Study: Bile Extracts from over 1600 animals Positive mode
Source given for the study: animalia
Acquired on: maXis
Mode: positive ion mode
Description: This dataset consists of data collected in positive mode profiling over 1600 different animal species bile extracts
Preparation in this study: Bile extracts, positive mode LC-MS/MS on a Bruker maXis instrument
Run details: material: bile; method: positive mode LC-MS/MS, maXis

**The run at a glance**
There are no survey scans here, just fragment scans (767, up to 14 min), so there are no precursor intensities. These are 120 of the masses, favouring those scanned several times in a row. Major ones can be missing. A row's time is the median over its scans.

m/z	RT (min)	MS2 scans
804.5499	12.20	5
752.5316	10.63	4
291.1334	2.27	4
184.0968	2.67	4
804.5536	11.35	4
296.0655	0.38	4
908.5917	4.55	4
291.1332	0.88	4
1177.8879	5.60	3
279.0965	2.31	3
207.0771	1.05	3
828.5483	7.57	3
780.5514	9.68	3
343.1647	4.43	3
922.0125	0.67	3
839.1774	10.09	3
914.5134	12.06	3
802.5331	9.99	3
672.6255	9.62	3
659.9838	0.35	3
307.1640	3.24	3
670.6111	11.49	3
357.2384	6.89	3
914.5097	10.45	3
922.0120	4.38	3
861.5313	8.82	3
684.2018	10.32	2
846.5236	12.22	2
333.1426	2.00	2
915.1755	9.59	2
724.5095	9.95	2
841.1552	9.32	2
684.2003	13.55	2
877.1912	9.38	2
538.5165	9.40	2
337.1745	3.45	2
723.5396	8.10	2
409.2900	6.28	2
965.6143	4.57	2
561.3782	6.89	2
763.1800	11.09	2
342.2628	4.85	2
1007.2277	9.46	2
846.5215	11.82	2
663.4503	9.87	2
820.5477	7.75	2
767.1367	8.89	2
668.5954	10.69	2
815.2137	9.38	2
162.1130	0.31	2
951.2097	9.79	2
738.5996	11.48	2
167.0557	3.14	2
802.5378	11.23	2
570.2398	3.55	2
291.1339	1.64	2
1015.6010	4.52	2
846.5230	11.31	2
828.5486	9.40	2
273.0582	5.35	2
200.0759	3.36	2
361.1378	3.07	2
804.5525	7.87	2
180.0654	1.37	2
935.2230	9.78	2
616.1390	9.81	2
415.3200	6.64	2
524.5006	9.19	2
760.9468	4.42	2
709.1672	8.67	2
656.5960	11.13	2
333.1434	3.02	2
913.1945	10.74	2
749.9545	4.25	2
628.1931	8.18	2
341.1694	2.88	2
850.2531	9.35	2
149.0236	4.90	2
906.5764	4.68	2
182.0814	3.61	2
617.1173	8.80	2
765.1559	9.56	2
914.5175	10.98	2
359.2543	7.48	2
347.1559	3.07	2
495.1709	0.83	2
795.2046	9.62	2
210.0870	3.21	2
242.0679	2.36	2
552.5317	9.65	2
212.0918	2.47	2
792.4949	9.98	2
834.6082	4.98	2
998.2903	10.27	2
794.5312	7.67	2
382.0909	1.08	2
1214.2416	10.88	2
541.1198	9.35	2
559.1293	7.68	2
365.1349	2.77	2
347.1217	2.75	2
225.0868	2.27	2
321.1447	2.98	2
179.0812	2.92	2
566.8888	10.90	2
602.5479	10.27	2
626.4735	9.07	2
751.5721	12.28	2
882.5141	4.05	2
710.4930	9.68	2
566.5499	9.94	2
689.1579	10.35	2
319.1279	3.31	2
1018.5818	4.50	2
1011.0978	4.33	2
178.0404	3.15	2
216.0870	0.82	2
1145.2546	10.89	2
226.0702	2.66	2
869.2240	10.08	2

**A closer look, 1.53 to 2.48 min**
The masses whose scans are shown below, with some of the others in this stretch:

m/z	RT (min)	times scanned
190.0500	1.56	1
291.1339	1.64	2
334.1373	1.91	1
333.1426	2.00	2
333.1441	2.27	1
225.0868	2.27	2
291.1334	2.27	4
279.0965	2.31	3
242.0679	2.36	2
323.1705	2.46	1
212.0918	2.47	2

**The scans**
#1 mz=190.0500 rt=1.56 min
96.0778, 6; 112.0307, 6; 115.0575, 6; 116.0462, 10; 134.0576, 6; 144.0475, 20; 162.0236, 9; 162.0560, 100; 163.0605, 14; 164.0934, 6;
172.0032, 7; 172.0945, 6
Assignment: Likely formula C10H7NO3 ([M+H]+, ion C10H8NO3+). This scan alone may not settle the call. (p = 0.91).
Possible structures for C10H7NO3 [M+H]+ (probability):
0.25 Kynurenic acid, O=C(O)c1cc(=O)c2ccccc2[nH]1
0.07 8-hydroxy-2-quinolinecarboxylic acid, O=C(O)c1ccc2cccc(O)c2n1
0.68 not listed
Peaks:
162.0560 C9H8NO2+ (CO lost)

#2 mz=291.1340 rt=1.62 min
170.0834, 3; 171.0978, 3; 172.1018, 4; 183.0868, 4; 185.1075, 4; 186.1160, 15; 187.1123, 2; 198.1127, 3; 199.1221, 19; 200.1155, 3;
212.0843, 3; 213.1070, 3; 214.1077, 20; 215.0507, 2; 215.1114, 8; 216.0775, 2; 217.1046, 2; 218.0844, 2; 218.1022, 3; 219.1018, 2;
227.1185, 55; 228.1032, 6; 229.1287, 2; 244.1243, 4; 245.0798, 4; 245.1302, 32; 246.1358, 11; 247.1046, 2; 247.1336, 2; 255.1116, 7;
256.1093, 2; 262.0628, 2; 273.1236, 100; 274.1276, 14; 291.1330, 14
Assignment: Likely formula C15H18N2O4 ([M+H]+, ion C15H19N2O4+). (p = 0.90).
Peaks:
185.1075 C12H13N2+
199.1221 C13H15N2+ (C2H4O4 lost)
214.1077 C10H16NO4+ (C5H3N lost)
227.1185 C14H15N2O+ (CH2O2 + H2O lost)
228.1032 C14H14NO2+ (CH5NO2 lost)
245.1302 C14H17N2O2+ (CH2O2 lost)
255.1116 C15H15N2O2+ (2 H2O lost)
273.1236 C15H17N2O3+ (H2O lost)
291.1330 C15H19N2O4+ (precursor)

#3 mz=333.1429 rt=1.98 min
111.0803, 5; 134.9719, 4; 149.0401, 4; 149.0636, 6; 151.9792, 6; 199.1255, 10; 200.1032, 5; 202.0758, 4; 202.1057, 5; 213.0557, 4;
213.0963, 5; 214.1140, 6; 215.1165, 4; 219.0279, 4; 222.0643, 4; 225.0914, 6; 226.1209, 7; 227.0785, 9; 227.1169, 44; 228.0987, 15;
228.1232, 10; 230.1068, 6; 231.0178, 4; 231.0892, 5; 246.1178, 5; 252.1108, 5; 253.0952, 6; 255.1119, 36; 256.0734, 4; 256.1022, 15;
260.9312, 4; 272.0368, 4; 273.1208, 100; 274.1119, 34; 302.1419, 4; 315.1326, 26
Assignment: Composition C17H21N2O5+; not identified further. (p = 0.99).
Possible structures for C17H20N2O5 [M+H]+ (probability):
0.06 CC1=C(CCC(=O)O)C(=O)NC1=Cc1[nH]cc(CCC(=O)O)c1C (in silico)
0.05 CCC1=C(C)C(=O)NC1=Cc1[nH]c(C(=O)O)c(CCC(=O)O)c1C
0.89 not listed
Peaks:
111.0803 C7H11O+
202.1057 C9H16NO4+
215.1165 C13H15N2O+
219.0279 C11H7O5+
225.0914 C15H13O2+
226.1209 C15H16NO+
227.1169 C14H15N2O+
231.0892 C16H11N2+
253.0952 C15H13N2O2+
255.1119 C15H15N2O2+ (C2H6O3 lost)
273.1208 C15H17N2O3+ (C2H4O2 lost)
315.1326 C17H19N2O4+ (H2O lost)

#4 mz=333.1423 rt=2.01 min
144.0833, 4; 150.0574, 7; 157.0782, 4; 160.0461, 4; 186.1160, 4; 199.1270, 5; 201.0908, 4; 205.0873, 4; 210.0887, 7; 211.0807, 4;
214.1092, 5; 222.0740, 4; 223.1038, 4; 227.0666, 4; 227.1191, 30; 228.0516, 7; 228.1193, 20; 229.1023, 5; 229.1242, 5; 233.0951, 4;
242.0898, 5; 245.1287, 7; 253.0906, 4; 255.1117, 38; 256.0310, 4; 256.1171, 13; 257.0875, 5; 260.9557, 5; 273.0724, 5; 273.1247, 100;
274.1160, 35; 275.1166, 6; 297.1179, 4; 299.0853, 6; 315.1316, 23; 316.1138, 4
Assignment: Composition C17H21N2O5+; not identified further. This scan alone may not settle the call. (p = 0.97).
Possible structures for C17H20N2O5 [M+H]+ (probability):
0.06 CC1=C(CCC(=O)O)C(=O)NC1=Cc1[nH]cc(CCC(=O)O)c1C (in silico)
0.04 CCC1=C(C)C(=O)NC1=Cc1[nH]c(C(=O)O)c(CCC(=O)O)c1C
0.90 not listed
Peaks:
205.0873 C12H13O3+
227.1191 C14H15N2O+
245.1287 C14H17N2O2+ (C3H4O3 lost)
255.1117 C15H15N2O2+ (C2H6O3 lost)
273.0724 C15H13O5+ (C2H8N2 lost)
273.1247 C15H17N2O3+ (C2H4O2 lost)
315.1316 C17H19N2O4+ (H2O lost)

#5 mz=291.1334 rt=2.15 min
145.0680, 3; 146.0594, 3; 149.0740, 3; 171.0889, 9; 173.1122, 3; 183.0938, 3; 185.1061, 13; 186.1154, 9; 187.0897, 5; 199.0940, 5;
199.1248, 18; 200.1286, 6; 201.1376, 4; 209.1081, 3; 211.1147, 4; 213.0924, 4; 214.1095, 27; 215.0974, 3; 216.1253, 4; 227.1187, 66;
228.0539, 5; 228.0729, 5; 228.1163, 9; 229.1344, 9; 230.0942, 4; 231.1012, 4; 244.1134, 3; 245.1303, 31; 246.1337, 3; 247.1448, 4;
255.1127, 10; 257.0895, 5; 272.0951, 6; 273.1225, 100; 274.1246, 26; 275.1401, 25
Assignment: Likely formula C15H18N2O4 ([M+H]+, ion C15H19N2O4+). (p = 0.84).
Possible structures for C15H18N2O4 [M+H]+ (probability):
0.28 Cc1[nH]c(C(=O)O)c(C)c1Cc1c(C)[nH]c(C(=O)O)c1C
0.06 Cc1c(Cc2[nH]c(C(=O)O)c(C)c2C)[nH]c(C(=O)O)c1C
0.03 COc1ccc2nc(CC(C)(C)CC(=O)O)c[n+]([O-])c2c1
0.63 not listed
Peaks:
185.1061 C12H13N2+
199.0940 C10H15O4+ (C5H4N2 lost)
199.1248 C13H15N2+ (C2H4O4 lost)
213.0924 C14H13O2+ (CH6N2O2 lost)
227.1187 C14H15N2O+ (CH2O2 + H2O lost)
229.1344 C14H17N2O+ (CH2O3 lost)
231.1012 C14H15O3+ (CH4N2O lost)
245.1303 C14H17N2O2+ (CH2O2 lost)
247.1448 C14H19N2O2+ (CO2 lost)
255.1127 C15H15N2O2+ (2 H2O lost)
257.0895 C14H13N2O3+
273.1225 C15H17N2O3+ (H2O lost)

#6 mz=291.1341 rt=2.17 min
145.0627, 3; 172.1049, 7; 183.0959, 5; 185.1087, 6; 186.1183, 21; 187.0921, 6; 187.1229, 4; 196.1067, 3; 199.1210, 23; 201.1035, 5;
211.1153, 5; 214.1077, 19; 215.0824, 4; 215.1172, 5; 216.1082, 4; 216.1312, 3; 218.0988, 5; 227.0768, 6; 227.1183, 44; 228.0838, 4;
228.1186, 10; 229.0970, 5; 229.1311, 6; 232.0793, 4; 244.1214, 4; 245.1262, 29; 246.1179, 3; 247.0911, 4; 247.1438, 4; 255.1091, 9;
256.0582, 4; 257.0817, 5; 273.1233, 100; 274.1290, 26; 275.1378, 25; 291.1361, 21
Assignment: Likely formula C15H18N2O4 ([M+H]+, ion C15H19N2O4+). (p = 0.80).
Possible structures for C15H18N2O4 [M+H]+ (probability):
0.10 Cn1c(CCCO)c(CO)c2c1C(=O)C=C(N1CC1)C2=O
0.90 not listed
Peaks:
185.1087 C12H13N2+
199.1210 C13H15N2+ (C2H4O4 lost)
201.1035 C12H13N2O+ (C3H6O3 lost)
214.1077 C10H16NO4+ (C5H3N lost)
215.0824 C12H11N2O2+ (C3H8O2 lost)
215.1172 C13H15N2O+ (C2H4O3 lost)
227.1183 C14H15N2O+ (CH2O2 + H2O lost)
229.0970 C13H13N2O2+ (C2H6O2 lost)
229.1311 C14H17N2O+ (CH2O3 lost)
245.1262 C14H17N2O2+ (CH2O2 lost)
247.1438 C14H19N2O2+ (CO2 lost)
273.1233 C15H17N2O3+ (H2O lost)
291.1361 C15H19N2O4+ (precursor)

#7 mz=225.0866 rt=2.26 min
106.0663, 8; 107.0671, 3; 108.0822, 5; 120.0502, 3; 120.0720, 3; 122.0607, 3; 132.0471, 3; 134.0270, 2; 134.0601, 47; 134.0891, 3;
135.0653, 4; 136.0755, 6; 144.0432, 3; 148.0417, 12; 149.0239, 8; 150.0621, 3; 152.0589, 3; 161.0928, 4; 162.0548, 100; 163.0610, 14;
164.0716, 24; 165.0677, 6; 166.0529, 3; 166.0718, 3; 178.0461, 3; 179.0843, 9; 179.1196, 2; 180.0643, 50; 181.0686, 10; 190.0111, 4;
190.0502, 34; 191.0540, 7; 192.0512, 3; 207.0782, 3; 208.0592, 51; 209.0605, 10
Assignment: Likely formula C10H12N2O4 ([M+H]+, ion C10H13N2O4+). (p = 0.91).
Peaks:
106.0663 C7H8N+
108.0822 C7H10N+
134.0601 C8H8NO+ (C2H5NO3 lost)
136.0755 C8H10NO+ (C2H3NO3 lost)
149.0239 C8H5O3+ (C2H8N2O lost)
162.0548 C9H8NO2+ (CH5NO2 lost)
164.0716 C9H10NO2+ (CH3NO2 lost)
180.0643 C9H10NO3+ (CH3NO lost)
190.0502 C10H8NO3+ (H2O + NH3 lost)
208.0592 C10H10NO4+ (NH3 lost)

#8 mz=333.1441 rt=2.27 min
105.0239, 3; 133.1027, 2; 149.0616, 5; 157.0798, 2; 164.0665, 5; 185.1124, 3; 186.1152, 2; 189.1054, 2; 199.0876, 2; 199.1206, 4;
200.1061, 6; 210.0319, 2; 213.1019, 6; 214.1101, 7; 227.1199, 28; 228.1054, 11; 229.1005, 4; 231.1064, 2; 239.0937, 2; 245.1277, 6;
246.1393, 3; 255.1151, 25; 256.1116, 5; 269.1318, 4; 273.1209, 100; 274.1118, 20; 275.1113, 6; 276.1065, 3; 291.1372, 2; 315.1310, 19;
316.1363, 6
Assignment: Composition C17H21N2O5+; not identified further. (p = 0.99).
Possible structures for C17H20N2O5 [M+H]+ (probability):
0.06 CC1=C(CCC(=O)O)C(=O)NC1=Cc1[nH]cc(CCC(=O)O)c1C (in silico)
0.05 CCC1=C(C)C(=O)NC1=Cc1[nH]c(C(=O)O)c(CCC(=O)O)c1C
0.89 not listed
Peaks:
200.1061 C13H14NO+
213.1019 C13H13N2O+
227.1199 C14H15N2O+
245.1277 C14H17N2O2+ (C3H4O3 lost)
255.1151 C15H15N2O2+ (C2H6O3 lost)
273.1209 C15H17N2O3+ (C2H4O2 lost)
315.1310 C17H19N2O4+ (H2O lost)

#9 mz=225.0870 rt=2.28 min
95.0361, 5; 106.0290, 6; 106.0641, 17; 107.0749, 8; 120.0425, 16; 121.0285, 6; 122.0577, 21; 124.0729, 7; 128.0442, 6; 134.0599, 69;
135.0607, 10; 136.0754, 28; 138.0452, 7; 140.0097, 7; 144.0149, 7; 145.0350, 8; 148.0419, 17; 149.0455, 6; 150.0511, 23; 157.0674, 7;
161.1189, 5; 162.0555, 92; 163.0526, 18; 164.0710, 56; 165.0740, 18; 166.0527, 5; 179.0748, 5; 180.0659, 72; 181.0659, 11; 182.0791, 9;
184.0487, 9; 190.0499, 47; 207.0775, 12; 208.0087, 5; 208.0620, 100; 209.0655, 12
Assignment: Likely formula C10H12N2O4 ([M+H]+, ion C10H13N2O4+). (p = 0.89).
Peaks:
106.0290 C6H4NO+
106.0641 C7H8N+
120.0425 C7H6NO+
121.0285 C7H5O2+
134.0599 C8H8NO+ (C2H5NO3 lost)
136.0754 C8H10NO+ (C2H3NO3 lost)
162.0555 C9H8NO2+ (CH5NO2 lost)
164.0710 C9H10NO2+ (CH3NO2 lost)
180.0659 C9H10NO3+ (CH3NO lost)
182.0791 C9H12NO3+ (HNCO lost)
190.0499 C10H8NO3+ (H2O + NH3 lost)
207.0775 C10H11N2O3+ (H2O lost)
208.0620 C10H10NO4+ (NH3 lost)

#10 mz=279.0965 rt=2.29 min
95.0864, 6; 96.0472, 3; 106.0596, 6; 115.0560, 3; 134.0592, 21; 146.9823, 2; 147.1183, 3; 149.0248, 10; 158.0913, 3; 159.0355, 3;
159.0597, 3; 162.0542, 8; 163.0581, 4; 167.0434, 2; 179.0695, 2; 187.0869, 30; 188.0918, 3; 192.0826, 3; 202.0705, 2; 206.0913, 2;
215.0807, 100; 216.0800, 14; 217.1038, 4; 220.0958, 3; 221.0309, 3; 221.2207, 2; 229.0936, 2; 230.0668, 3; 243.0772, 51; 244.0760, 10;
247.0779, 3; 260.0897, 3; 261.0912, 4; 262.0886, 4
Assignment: Likely formula C13H14N2O5 ([M+H]+, ion C13H15N2O5+). (p = 0.82).
Peaks:
95.0864 C7H11+
134.0592 C8H8NO+
149.0248 C8H5O3+
162.0542 C9H8NO2+
187.0869 C11H11N2O+ (C2H4O4 lost)
215.0807 C12H11N2O2+ (CH2O2 + H2O lost)
243.0772 C13H11N2O3+ (2 H2O lost)

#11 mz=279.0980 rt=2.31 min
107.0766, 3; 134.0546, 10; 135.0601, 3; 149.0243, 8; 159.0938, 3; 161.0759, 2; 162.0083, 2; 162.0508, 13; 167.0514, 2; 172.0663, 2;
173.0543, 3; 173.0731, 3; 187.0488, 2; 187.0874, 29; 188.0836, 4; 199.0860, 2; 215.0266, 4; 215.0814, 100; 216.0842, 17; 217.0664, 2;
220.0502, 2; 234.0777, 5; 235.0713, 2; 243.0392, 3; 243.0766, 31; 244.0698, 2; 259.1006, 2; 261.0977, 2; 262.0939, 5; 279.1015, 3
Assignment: Likely formula C13H14N2O5 ([M+H]+, ion C13H15N2O5+). (p = 0.82).
Peaks:
149.0243 C8H5O3+
187.0874 C11H11N2O+ (C2H4O4 lost)
215.0814 C12H11N2O2+ (CH2O2 + H2O lost)
234.0777 C12H12NO4+ (CH3NO lost)
243.0766 C13H11N2O3+ (2 H2O lost)

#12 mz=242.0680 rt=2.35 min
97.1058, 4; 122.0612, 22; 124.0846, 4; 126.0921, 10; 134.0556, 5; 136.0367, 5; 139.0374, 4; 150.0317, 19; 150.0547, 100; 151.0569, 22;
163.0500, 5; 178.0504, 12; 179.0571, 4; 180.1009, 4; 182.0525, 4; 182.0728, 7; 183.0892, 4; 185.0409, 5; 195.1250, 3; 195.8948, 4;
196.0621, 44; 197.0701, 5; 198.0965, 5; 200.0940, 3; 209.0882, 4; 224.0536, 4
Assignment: Ion formula probably C10H12NO6+. This scan alone may not settle the call. (p = 0.65).
Possible structures for C10H11NO6 [M+H]+ (probability):
0.22 COc1cc(CC(=O)O)c([N+](=O)[O-])cc1OC
0.78 not listed
Peaks:
122.0612 C7H8NO+
126.0921 C7H12NO+
150.0547 C8H8NO2+ (C2H4O4 lost)
178.0504 C9H8NO3+ (CH2O2 + H2O lost)
196.0621 C9H10NO4+ (CH2O2 lost)
224.0536 C10H10NO5+ (H2O lost)

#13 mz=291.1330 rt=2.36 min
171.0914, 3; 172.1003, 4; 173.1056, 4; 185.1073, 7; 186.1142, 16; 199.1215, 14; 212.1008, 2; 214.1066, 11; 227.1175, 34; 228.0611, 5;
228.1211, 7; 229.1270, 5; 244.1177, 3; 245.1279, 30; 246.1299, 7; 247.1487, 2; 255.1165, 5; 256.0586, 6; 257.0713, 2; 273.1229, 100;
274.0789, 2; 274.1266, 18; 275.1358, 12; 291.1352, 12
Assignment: Likely formula C15H18N2O4 ([M+H]+, ion C15H19N2O4+). (p = 0.90).
Peaks:
185.1073 C12H13N2+
199.1215 C13H15N2+ (C2H4O4 lost)
214.1066 C10H16NO4+ (C5H3N lost)
227.1175 C14H15N2O+ (CH2O2 + H2O lost)
245.1279 C14H17N2O2+ (CH2O2 lost)
273.1229 C15H17N2O3+ (H2O lost)
291.1352 C15H19N2O4+ (precursor)

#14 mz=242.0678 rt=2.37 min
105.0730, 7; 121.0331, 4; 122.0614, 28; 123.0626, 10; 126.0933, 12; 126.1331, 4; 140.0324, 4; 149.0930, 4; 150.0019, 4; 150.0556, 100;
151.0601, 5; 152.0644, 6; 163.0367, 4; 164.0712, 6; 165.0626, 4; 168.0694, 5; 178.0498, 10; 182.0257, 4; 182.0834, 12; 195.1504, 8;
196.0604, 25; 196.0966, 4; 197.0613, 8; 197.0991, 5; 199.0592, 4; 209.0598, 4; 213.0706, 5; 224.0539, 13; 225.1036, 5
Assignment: Ion formula probably C10H12NO6+. (p = 0.56).
Possible structures for C10H11NO6 [M+H]+ (probability):
0.40 COc1cc(CC(=O)O)c([N+](=O)[O-])cc1OC
0.60 not listed
Peaks:
122.0614 C7H8NO+
140.0324 C6H6NO3+
150.0556 C8H8NO2+ (C2H4O4 lost)
163.0367 C9H7O3+ (CH5NO3 lost)
164.0712 C9H10NO2+ (CH2O4 lost)
178.0498 C9H8NO3+ (CH2O2 + H2O lost)
196.0604 C9H10NO4+ (CH2O2 lost)
224.0539 C10H10NO5+ (H2O lost)

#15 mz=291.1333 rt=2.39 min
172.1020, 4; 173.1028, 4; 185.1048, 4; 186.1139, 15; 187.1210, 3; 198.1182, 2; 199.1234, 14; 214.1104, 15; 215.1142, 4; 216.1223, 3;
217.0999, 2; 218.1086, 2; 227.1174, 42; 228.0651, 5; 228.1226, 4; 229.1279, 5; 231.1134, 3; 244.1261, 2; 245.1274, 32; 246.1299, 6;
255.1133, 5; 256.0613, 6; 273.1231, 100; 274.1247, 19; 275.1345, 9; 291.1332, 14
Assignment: Likely formula C15H18N2O4 ([M+H]+, ion C15H19N2O4+). (p = 0.91).
Peaks:
186.1139 C9H16NO3+
199.1234 C13H15N2+ (C2H4O4 lost)
227.1174 C14H15N2O+ (CH2O2 + H2O lost)
228.0651 C13H10NO3+
245.1274 C14H17N2O2+ (CH2O2 lost)
255.1133 C15H15N2O2+ (2 H2O lost)
273.1231 C15H17N2O3+ (H2O lost)
291.1332 C15H19N2O4+ (precursor)

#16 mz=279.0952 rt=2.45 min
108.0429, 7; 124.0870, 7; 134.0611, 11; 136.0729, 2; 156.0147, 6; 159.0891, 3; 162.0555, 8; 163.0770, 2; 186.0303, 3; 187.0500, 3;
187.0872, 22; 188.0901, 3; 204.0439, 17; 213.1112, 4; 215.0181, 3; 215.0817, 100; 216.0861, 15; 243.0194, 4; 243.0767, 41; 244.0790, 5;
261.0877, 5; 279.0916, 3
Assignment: Likely formula C13H14N2O5 ([M+H]+, ion C13H15N2O5+). (p = 0.81).
Peaks:
108.0429 C6H6NO+
134.0611 C8H8NO+
162.0555 C9H8NO2+
187.0872 C11H11N2O+ (C2H4O4 lost)
215.0817 C12H11N2O2+ (CH2O2 + H2O lost)
243.0767 C13H11N2O3+ (2 H2O lost)
261.0877 C13H13N2O4+ (H2O lost)

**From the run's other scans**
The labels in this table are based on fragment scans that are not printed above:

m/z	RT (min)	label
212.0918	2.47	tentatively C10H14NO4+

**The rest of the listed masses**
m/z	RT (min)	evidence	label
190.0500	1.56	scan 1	probably C10H7NO3 [M+H]+
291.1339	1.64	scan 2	probably C15H18N2O4 [M+H]+
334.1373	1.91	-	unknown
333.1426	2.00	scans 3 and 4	C17H21N2O5+
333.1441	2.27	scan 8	C17H21N2O5+
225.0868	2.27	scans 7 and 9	probably C10H12N2O4 [M+H]+
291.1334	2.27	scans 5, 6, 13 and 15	probably C15H18N2O4 [M+H]+
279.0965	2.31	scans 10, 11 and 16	probably C13H14N2O5 [M+H]+
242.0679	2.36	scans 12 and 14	tentatively C10H12NO6+
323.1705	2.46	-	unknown